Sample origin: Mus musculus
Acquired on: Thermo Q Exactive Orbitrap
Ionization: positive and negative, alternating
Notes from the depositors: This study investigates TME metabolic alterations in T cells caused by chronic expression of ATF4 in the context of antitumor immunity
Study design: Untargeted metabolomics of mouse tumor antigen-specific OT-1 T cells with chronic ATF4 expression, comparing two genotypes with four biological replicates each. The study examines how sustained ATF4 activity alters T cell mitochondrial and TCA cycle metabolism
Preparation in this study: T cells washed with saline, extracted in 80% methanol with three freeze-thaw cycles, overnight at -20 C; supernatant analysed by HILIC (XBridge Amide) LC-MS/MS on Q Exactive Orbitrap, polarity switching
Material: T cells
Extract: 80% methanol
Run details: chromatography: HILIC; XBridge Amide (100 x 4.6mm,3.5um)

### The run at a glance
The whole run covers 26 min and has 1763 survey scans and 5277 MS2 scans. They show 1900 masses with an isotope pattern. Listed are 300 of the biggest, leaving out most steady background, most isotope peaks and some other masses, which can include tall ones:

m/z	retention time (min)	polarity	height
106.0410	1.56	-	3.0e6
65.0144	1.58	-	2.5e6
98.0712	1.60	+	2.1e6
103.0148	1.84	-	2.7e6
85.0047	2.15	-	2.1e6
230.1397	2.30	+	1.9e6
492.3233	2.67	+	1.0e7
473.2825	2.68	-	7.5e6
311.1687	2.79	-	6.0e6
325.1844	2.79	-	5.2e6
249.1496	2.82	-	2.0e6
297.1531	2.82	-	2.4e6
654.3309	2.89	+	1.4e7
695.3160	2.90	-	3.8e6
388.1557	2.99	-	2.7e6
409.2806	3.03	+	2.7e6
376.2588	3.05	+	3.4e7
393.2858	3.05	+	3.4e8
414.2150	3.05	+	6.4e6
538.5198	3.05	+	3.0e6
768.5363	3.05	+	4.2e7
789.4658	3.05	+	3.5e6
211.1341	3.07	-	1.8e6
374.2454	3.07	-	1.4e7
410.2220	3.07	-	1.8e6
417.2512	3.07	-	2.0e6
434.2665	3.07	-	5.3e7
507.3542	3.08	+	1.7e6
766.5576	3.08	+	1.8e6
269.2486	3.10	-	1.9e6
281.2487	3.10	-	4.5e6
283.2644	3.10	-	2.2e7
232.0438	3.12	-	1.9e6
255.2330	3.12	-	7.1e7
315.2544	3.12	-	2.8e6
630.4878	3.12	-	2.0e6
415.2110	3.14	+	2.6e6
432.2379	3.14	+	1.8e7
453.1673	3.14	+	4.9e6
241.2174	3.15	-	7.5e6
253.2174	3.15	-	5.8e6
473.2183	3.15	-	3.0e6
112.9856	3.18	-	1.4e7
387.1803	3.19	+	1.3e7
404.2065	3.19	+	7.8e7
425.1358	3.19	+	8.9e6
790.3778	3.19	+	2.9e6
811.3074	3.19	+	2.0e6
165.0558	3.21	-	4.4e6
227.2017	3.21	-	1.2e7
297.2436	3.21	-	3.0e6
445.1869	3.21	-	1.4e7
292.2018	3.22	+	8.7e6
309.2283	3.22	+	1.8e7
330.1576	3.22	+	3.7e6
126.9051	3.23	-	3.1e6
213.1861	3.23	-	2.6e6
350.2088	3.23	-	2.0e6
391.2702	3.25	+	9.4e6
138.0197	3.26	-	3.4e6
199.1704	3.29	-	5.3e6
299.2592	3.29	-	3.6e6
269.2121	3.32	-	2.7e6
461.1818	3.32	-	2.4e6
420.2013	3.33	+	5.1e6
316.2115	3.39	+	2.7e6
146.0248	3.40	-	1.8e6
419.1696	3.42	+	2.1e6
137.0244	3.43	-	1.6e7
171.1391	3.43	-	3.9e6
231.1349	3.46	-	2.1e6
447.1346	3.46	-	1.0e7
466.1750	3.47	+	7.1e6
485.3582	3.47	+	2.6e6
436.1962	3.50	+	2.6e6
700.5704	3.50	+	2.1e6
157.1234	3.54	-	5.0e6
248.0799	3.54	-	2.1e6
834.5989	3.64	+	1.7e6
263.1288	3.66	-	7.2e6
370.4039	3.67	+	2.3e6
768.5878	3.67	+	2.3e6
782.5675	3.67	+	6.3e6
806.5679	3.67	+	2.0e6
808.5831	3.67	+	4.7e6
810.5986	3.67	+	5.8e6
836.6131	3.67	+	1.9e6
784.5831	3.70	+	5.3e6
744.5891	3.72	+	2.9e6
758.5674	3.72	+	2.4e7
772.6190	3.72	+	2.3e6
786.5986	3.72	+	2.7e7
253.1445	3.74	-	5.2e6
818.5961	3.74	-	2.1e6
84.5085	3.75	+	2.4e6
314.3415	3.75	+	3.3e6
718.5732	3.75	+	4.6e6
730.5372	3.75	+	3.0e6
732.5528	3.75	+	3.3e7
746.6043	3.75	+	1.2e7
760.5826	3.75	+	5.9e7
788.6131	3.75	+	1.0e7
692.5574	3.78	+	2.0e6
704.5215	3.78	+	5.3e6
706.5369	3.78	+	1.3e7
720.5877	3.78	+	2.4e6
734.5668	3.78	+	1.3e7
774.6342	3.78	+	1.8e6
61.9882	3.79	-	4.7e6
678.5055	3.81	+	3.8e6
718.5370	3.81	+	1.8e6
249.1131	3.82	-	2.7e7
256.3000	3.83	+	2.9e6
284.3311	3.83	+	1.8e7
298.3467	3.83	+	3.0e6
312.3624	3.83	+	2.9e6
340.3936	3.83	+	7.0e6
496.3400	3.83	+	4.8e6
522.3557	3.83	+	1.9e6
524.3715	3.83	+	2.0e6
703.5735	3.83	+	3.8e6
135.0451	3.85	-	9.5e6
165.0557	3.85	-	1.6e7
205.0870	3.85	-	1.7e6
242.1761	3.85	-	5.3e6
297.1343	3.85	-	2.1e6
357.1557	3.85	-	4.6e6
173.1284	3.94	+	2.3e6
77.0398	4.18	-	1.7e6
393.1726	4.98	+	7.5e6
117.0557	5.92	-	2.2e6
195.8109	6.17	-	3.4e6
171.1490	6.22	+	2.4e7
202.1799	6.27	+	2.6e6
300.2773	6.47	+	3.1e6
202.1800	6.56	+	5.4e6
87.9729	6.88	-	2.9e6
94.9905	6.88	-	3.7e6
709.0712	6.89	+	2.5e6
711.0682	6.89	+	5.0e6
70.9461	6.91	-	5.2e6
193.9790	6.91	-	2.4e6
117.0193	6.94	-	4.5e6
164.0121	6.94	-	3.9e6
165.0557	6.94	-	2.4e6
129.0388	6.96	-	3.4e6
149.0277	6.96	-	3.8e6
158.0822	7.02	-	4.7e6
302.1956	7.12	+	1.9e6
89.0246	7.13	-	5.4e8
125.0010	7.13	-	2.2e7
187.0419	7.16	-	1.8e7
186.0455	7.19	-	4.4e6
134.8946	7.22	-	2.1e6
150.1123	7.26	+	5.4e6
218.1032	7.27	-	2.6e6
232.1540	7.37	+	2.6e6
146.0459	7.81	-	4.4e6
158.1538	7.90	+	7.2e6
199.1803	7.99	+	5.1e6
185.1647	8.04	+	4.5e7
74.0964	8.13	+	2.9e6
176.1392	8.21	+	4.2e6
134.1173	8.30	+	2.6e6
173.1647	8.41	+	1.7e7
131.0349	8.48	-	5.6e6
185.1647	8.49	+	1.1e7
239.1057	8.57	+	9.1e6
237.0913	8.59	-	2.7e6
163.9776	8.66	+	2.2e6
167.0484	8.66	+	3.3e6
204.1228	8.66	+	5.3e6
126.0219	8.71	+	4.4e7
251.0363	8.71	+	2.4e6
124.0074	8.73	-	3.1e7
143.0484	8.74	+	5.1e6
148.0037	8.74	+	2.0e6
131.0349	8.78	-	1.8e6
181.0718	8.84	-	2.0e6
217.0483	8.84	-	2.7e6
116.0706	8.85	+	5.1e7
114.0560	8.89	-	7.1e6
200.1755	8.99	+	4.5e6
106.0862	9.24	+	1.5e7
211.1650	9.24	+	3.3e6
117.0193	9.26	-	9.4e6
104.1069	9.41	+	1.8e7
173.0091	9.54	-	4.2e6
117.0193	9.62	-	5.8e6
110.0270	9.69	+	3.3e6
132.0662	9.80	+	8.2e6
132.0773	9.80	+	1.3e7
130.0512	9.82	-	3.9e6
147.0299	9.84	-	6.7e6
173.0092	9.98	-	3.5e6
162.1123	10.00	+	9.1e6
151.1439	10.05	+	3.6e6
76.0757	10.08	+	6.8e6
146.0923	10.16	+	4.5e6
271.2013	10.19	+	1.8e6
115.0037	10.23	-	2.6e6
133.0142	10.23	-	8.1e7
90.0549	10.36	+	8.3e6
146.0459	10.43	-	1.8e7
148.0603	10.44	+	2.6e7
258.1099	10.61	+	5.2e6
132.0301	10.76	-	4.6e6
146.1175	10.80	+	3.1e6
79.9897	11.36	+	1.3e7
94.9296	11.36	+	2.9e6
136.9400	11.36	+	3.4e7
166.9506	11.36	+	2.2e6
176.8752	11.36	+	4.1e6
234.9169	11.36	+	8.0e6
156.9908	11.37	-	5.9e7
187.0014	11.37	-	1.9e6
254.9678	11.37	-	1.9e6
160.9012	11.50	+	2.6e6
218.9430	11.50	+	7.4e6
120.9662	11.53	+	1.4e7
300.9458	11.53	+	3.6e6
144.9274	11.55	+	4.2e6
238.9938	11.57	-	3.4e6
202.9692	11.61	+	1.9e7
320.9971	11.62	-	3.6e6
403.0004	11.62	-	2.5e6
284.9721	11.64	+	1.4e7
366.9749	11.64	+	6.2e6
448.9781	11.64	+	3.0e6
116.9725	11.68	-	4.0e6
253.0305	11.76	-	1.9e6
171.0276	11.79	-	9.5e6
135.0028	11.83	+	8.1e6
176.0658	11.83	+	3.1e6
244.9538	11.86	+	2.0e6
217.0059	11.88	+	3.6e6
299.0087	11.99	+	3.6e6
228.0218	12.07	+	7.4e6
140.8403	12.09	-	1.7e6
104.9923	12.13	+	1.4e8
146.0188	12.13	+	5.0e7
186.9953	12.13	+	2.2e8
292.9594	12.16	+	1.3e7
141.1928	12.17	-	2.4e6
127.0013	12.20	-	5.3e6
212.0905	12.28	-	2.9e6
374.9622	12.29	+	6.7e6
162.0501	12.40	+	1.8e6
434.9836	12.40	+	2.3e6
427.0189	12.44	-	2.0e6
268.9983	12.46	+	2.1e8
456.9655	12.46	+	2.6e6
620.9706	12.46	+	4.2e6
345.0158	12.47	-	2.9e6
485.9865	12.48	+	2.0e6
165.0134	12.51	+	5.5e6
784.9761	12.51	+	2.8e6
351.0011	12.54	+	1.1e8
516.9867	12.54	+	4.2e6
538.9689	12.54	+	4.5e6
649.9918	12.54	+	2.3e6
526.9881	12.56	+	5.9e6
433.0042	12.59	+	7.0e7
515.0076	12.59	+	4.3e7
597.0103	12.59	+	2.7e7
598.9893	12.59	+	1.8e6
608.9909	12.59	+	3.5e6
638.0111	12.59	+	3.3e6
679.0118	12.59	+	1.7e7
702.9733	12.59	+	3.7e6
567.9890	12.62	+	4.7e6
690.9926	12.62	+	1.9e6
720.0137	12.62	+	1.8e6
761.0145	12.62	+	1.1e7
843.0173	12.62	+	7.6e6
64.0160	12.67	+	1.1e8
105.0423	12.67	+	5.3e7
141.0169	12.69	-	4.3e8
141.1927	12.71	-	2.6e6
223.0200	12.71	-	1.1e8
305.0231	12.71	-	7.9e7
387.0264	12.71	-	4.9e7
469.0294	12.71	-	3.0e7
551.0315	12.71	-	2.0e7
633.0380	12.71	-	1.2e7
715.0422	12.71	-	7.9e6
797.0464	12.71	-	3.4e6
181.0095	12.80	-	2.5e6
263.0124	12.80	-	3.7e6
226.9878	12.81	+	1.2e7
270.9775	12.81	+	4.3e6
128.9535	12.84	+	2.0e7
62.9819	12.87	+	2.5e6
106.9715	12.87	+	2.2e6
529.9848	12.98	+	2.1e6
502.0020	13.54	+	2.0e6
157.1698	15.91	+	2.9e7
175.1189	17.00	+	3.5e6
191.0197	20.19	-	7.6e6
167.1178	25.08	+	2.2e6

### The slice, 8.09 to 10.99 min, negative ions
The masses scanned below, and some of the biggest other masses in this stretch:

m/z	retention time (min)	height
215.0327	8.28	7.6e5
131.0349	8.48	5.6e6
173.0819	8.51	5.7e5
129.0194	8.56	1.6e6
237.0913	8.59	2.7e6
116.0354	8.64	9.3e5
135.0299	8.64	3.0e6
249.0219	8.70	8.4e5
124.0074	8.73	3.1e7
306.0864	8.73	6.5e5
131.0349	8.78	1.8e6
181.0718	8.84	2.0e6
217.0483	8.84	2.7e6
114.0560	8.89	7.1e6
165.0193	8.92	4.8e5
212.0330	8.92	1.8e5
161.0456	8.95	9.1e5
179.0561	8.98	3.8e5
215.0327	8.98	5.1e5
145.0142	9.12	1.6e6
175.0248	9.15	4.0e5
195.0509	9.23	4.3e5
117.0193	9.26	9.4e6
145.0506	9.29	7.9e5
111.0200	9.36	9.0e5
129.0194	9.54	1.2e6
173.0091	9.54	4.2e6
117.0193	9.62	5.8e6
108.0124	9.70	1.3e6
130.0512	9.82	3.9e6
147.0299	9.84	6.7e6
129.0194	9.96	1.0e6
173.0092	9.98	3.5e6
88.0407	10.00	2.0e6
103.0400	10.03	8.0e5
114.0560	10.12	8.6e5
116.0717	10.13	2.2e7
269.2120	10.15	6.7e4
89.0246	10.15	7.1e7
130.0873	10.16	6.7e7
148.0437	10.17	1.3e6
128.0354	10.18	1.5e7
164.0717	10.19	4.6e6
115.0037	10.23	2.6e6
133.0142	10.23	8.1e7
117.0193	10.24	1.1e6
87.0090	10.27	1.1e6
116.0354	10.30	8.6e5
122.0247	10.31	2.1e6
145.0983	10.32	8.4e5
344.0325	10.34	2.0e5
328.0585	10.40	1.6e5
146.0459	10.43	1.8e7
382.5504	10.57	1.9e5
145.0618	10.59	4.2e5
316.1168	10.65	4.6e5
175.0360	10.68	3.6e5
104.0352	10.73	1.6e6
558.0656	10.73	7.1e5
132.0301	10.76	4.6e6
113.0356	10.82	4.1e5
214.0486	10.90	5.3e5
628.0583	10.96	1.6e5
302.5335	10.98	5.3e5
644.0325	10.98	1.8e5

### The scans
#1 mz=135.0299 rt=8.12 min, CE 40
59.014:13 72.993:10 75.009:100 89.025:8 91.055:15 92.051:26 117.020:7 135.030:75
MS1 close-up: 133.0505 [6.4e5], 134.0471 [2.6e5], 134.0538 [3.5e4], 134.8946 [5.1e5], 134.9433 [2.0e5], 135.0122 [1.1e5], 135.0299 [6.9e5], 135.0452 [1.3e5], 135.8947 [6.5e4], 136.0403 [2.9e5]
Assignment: C4H8O5, seen as [M-H]-. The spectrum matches Threonic acid, O=C(O)C(O)C(O)CO (MSI level 2). Compound class: Organooxygen compounds.
Peaks: 135.030 precursor | 117.020 C4H5O4- | 89.025 C3H5O3- | 75.009 C2H3O3- | 72.993 C2HO3- | 59.014 C2H3O2- acetate or sugar cross-ring ion

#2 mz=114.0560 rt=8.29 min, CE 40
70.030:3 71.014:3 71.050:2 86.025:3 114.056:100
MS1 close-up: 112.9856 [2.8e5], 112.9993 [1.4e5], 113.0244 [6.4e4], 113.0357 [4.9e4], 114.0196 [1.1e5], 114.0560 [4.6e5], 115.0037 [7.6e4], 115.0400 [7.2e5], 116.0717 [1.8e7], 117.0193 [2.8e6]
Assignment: C5H8NO2-; most likely C5H9NO2 as [M-H]-. No structure assigned.
Peaks: 114.056 precursor | 86.025 C3H4NO2- | 71.050 C4H7O- | 71.014 C3H3O2- | 70.030 C3H4NO-

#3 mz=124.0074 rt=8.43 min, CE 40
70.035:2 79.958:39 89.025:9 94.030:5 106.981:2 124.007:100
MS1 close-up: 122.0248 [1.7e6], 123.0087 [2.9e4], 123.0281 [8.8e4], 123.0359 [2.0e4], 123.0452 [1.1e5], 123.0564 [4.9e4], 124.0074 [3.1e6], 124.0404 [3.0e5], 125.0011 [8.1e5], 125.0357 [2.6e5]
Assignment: [M-H]- of C2H7NO3S: Taurine, NCCS(=O)(=O)O, or an isomer much like it. Likely class: Organic sulfonic acids and derivatives.
Peaks: 124.007 precursor | 106.981 C2H3O3S-
Possible structures for C2H7NO3S [M-H]- (probability): Taurine, NCCS(=O)(=O)O 49% | other 51%

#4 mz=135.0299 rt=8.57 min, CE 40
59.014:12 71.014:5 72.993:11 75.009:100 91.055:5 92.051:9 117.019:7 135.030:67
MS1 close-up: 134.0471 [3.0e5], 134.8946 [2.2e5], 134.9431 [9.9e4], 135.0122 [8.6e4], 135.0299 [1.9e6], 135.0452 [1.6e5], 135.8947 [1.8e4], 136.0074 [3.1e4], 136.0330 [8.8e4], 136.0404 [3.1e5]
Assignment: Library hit: Threonic acid; C4H8O5; [M-H]-; OCC(O)C(O)C(=O)O. Regioisomers cannot be ruled out by MS2. (Organic oxygen compounds / Organooxygen compounds).
Peaks: 135.030 precursor | 117.019 C4H5O4- | 75.009 C2H3O3- | 72.993 C2HO3- | 71.014 C3H3O2- | 59.014 C2H3O2- acetate or sugar cross-ring ion

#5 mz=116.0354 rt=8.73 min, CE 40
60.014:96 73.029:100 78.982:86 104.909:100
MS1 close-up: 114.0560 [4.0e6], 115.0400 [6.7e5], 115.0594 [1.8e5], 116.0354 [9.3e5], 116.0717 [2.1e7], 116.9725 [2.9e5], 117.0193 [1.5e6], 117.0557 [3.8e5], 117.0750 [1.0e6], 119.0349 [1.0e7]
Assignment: Best ion formula, uncertain: C4H6NO3-. The spectrum may be mixed.

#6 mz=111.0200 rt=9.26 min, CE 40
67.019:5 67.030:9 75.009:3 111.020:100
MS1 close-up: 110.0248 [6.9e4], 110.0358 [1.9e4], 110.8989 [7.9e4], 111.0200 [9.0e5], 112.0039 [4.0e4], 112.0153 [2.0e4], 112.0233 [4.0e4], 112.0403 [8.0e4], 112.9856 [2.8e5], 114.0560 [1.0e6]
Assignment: Ion formula C4H3N2O2-; adduct and structure open.
Peaks: 111.020 precursor | 67.030 C3H3N2-

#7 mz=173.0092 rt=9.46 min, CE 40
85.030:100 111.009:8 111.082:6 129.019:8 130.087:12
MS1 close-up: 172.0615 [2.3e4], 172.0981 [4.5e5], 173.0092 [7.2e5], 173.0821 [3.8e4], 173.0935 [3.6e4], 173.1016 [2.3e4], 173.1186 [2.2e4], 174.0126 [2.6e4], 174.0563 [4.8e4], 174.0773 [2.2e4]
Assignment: Ion formula C6H5O6-; adduct and structure open. Likely class: Carboxylic acids and derivatives.
Peaks: 129.019 C5H5O4- | 111.009 C5H3O3- | 85.030 C4H5O2-

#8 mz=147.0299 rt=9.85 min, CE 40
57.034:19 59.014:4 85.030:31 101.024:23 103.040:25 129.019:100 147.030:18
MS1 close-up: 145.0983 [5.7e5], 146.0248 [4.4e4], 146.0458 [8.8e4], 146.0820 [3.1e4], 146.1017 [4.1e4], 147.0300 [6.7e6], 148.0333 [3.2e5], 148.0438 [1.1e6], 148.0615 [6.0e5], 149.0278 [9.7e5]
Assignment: Ion formula C5H7O5-; adduct and structure open. Likely class: Hydroxy acids and derivatives.
Peaks: 147.030 precursor | 129.019 C5H5O4- | 103.040 C4H7O3- | 101.024 C4H5O3- | 85.030 C4H5O2- | 59.014 C2H3O2- | 57.034 C3H5O-

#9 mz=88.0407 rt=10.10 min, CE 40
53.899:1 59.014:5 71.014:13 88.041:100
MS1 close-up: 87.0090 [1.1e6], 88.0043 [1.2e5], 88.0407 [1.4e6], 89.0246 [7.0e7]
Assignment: Ion formula C3H6NO2-; adduct and structure open.
Peaks: 88.041 precursor | 71.014 C3H3O2- | 59.014 C2H3O2-

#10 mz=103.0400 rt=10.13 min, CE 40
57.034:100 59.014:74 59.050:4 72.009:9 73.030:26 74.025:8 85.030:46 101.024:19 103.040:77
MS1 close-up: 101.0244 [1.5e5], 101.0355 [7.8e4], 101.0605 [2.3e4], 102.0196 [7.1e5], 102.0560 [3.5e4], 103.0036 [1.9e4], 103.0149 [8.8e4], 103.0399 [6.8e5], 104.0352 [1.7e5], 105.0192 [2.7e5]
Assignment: Ion formula C4H7O3-; adduct and structure open.
Peaks: 103.040 precursor | 85.030 C4H5O2- | 73.030 C3H5O2- | 59.050 C3H7O- | 59.014 C2H3O2- | 57.034 C3H5O-

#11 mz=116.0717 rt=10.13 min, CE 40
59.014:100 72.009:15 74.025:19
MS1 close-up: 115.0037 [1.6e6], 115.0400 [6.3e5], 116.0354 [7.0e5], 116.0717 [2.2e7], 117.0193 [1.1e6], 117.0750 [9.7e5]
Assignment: Ion formula C5H10NO2-; adduct and structure open. Likely class: Carboxylic acids and derivatives.
Peaks: 74.025 C2H4NO2- | 72.009 C2H2NO2- | 59.014 C2H3O2-

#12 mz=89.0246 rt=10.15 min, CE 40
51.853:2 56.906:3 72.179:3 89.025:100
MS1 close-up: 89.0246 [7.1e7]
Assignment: Best ion formula, uncertain: C3H5O3-. Possibly formed in the source.

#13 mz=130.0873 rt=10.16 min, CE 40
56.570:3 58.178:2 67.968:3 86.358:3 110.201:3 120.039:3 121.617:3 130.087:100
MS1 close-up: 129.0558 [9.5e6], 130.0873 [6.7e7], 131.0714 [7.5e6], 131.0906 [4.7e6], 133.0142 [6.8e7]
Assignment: Ion formula C6H12NO2-; adduct and structure open. This scan alone may not settle the call.

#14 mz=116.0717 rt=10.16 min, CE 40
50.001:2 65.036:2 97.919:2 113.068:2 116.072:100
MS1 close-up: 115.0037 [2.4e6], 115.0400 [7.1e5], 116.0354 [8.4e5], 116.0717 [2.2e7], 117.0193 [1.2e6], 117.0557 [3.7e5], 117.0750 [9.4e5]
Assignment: Ion formula C5H10NO2-; adduct and structure open.

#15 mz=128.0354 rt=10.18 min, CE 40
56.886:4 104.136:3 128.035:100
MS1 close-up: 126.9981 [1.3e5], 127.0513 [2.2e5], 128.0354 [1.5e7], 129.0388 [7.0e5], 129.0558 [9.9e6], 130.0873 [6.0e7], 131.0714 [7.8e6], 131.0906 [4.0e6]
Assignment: Ion formula C5H6NO3-; adduct and structure open. This scan alone may not settle the call.

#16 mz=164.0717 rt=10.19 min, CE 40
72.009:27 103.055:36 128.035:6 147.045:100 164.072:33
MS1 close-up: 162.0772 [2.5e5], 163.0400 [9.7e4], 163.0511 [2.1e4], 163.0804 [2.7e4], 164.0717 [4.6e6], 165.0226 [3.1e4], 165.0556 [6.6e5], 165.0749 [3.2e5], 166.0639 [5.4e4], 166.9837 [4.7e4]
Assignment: Likely Phenylalanine, NC(Cc1ccccc1)C(=O)O (C9H11NO2, [M-H]-). Likely class: Carboxylic acids and derivatives.
Peaks: 164.072 precursor | 147.045 C9H7O2- | 103.055 C8H7- | 72.009 C2H2NO2-
Possible structures for C9H11NO2 [M-H]- (probability): Phenylalanine, NC(Cc1ccccc1)C(=O)O 73% | other 27%

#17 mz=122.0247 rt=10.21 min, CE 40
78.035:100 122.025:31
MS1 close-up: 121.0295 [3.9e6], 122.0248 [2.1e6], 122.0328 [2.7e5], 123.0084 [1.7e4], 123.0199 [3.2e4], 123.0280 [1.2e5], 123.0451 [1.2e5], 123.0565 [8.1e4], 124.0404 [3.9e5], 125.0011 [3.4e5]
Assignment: C6H4NO2-; most likely C6H5NO2 as [M-H]-. No structure assigned. Likely class: Pyridines and derivatives.
Peaks: 122.025 precursor | 78.035 C5H4N-
Possible structures for C6H5NO2 [M-H]- (probability): nicotinic acid, O=C(O)c1cccnc1 18% | Isonicotinic acid, O=C(O)c1ccncc1 6% | 3,4-didehydro-1,2-dihydropyridine-6-carboxylic acid, O=C(O)C1=CC#CCN1 4% | other 72%

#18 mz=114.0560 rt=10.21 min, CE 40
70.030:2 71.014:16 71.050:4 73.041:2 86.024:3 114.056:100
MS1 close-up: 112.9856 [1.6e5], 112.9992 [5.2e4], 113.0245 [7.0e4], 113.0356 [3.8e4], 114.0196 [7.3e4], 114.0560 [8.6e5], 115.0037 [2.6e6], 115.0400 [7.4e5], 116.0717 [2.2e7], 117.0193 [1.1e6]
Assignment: C5H8NO2-; most likely C5H9NO2 as [M-H]-. No structure assigned.
Peaks: 114.056 precursor | 86.024 C3H4NO2- | 71.050 C4H7O- | 71.014 C3H3O2- | 70.030 C3H4NO-
Possible structures for C5H9NO2 [M-H]- (probability): 3-aminocyclobutane-1-carboxylic acid, NC1CC(C(=O)O)C1 9% | 4-methylazetidine-2-carboxylic acid, CC1CC(C(=O)O)N1 5% | 1-methylazetidine-2-carboxylic acid, CN1CCC1C(=O)O 4% | 2-aminocyclobutane-1-carboxylic acid, NC1CCC1C(=O)O 4% | other 78%

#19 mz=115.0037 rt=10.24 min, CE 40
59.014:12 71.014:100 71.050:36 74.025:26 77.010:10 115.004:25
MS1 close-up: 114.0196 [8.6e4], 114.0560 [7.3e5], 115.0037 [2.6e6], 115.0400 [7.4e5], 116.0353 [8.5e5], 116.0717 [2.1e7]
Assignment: [M-H]- of C4H4O4; best candidate, uncertain: Fumaric acid, O=C(O)C=CC(=O)O.
Peaks: 115.004 precursor | 71.014 C3H3O2- | 59.014 C2H3O2-
Possible structures for C4H4O4 [M-H]- (probability): Fumaric acid, O=C(O)C=CC(=O)O 51% | 5,5-dihydroxyfuran-2-one, O=C1C=CC(O)(O)O1 8% | 3-hydroxy-4-oxobut-2-enoic acid, O=CC(O)=CC(=O)O 8% | other 33%

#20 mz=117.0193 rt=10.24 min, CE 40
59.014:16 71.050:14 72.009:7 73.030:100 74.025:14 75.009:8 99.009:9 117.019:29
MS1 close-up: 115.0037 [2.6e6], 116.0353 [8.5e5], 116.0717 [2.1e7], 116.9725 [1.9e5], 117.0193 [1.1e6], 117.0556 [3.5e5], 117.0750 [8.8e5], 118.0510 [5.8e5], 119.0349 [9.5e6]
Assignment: Ion formula C4H5O4-; adduct and structure open.
Peaks: 117.019 precursor | 99.009 C4H3O3- | 75.009 C2H3O3- | 73.030 C3H5O2- | 59.014 C2H3O2-

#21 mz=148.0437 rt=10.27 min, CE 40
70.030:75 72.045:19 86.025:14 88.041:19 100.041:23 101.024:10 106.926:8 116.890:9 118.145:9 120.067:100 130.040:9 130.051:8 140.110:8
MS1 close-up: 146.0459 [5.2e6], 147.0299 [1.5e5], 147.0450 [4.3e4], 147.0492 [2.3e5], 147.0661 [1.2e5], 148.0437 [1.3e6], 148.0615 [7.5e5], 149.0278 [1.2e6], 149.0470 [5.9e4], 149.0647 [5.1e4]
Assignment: Ion formula C5H10NO2S-; adduct and structure open.
Peaks: 100.041 C4H6NO2- | 88.041 C3H6NO2- | 86.025 C3H4NO2- | 72.045 C3H6NO- | 70.030 C3H4NO-

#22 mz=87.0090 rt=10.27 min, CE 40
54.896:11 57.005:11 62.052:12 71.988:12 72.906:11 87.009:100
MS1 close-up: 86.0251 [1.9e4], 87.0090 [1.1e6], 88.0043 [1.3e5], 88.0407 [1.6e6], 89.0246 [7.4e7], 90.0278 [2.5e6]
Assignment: Likely inorganic or metal-containing ion.

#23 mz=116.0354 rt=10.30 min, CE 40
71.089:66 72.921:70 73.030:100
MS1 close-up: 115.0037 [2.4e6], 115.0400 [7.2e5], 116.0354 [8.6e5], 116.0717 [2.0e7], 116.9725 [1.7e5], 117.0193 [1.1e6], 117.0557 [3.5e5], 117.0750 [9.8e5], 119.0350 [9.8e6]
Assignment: Best ion formula, uncertain: C4H6NO3-. The spectrum may be mixed.

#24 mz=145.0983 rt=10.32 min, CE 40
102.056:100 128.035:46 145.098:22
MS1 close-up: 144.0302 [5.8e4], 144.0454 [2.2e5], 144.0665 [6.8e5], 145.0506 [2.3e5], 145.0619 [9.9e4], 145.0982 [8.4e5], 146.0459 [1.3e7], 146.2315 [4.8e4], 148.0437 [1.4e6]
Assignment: C6H13N2O2-; most likely C6H14N2O2 as [M-H]-. No structure assigned. Likely class: Carboxylic acids and derivatives. This scan alone may not settle the call.
Peaks: 145.098 precursor | 102.056 C4H8NO2-

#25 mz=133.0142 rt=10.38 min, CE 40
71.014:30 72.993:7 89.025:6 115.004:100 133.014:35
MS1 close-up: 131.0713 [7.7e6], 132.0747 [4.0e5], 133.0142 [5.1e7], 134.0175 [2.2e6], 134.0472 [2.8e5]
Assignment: Ion formula C4H5O5-; adduct and structure open. Likely class: Hydroxy acids and derivatives.
Peaks: 133.014 precursor | 115.004 C4H3O4- | 89.025 C3H5O3- | 72.993 C2HO3- | 71.014 C3H3O2-

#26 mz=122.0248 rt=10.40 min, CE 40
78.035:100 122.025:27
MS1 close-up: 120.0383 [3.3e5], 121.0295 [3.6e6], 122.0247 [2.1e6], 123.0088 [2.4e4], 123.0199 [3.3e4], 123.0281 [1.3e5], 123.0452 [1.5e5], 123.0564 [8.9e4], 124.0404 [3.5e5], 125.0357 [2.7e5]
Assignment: C6H4NO2-; most likely C6H5NO2 as [M-H]-. No structure assigned.
Peaks: 122.025 precursor | 78.035 C5H4N-
Possible structures for C6H5NO2 [M-H]- (probability): nicotinic acid, O=C(O)c1cccnc1 41% | Isonicotinic acid, O=C(O)c1ccncc1 10% | 5-cyanopenta-2,4-dienoic acid, N#CC=CC=CC(=O)O 3% | other 46%

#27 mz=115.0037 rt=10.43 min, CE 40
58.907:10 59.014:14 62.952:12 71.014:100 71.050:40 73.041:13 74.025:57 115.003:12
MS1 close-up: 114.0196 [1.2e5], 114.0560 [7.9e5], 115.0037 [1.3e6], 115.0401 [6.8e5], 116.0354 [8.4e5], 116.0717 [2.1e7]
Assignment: Comes out with scan 25, whose fragments include this mass, so it may be a piece formed before the scan. From this scan alone: [M-H]- of C4H4O4; best candidate, uncertain: Fumaric acid, O=C(O)C=CC(=O)O.

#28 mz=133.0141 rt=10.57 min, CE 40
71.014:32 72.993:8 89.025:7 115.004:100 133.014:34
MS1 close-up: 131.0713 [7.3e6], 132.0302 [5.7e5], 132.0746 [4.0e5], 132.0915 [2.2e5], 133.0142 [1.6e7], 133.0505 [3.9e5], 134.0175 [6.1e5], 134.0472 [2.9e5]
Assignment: Ion formula C4H5O5-; adduct and structure open. Likely class: Hydroxy acids and derivatives.
Peaks: 133.014 precursor | 115.004 C4H3O4- | 89.025 C3H5O3- | 72.993 C2HO3- | 71.014 C3H3O2-

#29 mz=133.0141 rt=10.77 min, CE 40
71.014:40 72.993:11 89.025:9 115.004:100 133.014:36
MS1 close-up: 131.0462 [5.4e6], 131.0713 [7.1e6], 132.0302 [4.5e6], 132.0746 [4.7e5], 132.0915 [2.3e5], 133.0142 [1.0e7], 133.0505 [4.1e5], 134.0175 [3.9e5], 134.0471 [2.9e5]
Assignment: Ion formula C4H5O5-; adduct and structure open. Likely class: Hydroxy acids and derivatives.
Peaks: 133.014 precursor | 115.004 C4H3O4- | 89.025 C3H5O3- | 72.993 C2HO3- | 71.014 C3H3O2-

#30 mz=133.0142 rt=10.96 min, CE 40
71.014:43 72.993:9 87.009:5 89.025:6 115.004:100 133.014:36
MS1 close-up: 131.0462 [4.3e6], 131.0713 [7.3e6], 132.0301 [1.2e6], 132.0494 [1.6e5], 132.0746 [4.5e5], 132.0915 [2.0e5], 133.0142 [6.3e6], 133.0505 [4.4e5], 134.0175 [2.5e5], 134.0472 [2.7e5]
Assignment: Ion formula C4H5O5-; adduct and structure open. Likely class: Hydroxy acids and derivatives.
Peaks: 133.014 precursor | 115.004 C4H3O4- | 89.025 C3H5O3- | 87.009 C3H3O3- | 72.993 C2HO3- | 71.014 C3H3O2-

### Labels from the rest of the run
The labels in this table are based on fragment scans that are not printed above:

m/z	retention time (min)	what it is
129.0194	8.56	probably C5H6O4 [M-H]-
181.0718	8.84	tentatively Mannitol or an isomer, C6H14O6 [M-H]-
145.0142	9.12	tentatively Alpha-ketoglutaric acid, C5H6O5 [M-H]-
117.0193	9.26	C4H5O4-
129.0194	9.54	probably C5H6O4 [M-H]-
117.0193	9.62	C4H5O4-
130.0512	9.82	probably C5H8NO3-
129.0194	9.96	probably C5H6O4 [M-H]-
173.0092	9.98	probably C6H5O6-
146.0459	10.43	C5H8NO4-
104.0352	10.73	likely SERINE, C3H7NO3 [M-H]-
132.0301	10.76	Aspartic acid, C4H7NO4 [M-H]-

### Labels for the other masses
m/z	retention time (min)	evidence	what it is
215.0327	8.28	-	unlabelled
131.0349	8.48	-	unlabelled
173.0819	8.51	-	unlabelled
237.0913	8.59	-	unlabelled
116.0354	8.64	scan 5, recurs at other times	tentatively C4H6NO3- (the spectrum may be mixed) (perhaps background, or a peak's tail)
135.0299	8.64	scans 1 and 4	putatively Threonic acid, C4H8O5 [M-H]-
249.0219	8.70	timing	probably [2M-H]- of the molecule that gives 124.0074 (Taurine or an isomer)
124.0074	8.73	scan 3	Taurine or an isomer, C2H7NO3S [M-H]-
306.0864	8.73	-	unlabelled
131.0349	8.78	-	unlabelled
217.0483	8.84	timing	probably [M+Cl]- of the molecule that gives 181.0718 (tentatively Mannitol or an isomer)
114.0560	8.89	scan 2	probably C5H9NO2 [M-H]-
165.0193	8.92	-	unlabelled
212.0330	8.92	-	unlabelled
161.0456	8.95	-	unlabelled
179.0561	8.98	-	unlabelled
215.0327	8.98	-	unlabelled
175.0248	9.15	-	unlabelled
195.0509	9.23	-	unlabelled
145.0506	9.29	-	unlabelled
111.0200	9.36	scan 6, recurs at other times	C4H3N2O2- (perhaps background, or a peak's tail)
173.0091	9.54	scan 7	C6H5O6-
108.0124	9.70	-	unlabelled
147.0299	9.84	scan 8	C5H7O5-
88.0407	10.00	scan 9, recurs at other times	C3H6NO2- (perhaps background, or a peak's tail)
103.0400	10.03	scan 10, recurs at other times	C4H7O3- (perhaps background, or a peak's tail)
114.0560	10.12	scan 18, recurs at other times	probably C5H9NO2 [M-H]- (perhaps background, or a peak's tail)
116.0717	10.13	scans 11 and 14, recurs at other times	C5H10NO2- (perhaps background, or a peak's tail)
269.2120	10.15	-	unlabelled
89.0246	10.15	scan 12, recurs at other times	tentatively C3H5O3- (perhaps background, or a peak's tail)
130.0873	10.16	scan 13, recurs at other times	probably C6H12NO2- (perhaps background, or a peak's tail)
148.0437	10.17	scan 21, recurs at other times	C5H10NO2S- (perhaps background, or a peak's tail)
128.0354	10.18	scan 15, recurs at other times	probably C5H6NO3- (perhaps background, or a peak's tail)
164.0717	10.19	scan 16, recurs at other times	likely Phenylalanine, C9H11NO2 [M-H]- (perhaps background, or a peak's tail)
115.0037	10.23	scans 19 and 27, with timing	tentatively Fumaric acid, C4H4O4 [M-H]-, though it may just be an in-source fragment of the molecule that gives 133.0142 (C4H5O5-)
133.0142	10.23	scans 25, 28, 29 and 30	C4H5O5-
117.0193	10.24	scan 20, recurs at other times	C4H5O4- (perhaps background, or a peak's tail)
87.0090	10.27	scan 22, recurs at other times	probably an inorganic or metal-containing ion (perhaps background, or a peak's tail)
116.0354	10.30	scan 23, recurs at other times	tentatively C4H6NO3- (the spectrum may be mixed) (perhaps background, or a peak's tail)
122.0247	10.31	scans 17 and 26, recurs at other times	probably C6H5NO2 [M-H]- (perhaps background, or a peak's tail)
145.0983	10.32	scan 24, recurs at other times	probably C6H14N2O2 [M-H]- (perhaps background, or a peak's tail)
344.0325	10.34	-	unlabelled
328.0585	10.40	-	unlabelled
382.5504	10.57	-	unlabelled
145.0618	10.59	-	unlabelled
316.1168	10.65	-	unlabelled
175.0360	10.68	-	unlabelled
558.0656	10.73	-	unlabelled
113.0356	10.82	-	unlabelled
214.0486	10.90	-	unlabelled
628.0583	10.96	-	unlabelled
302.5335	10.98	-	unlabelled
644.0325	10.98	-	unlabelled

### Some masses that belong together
- At 8.73 min, 2 masses probably come from one molecule, Taurine or an isomer (C2H7NO3S): 124.0074 [M-H]- and 249.0219 [2M-H]-.
- At 8.84 min, 2 masses probably come from one molecule, tentatively Mannitol or an isomer (C6H14O6): 181.0718 [M-H]- and 217.0483 [M+Cl]-.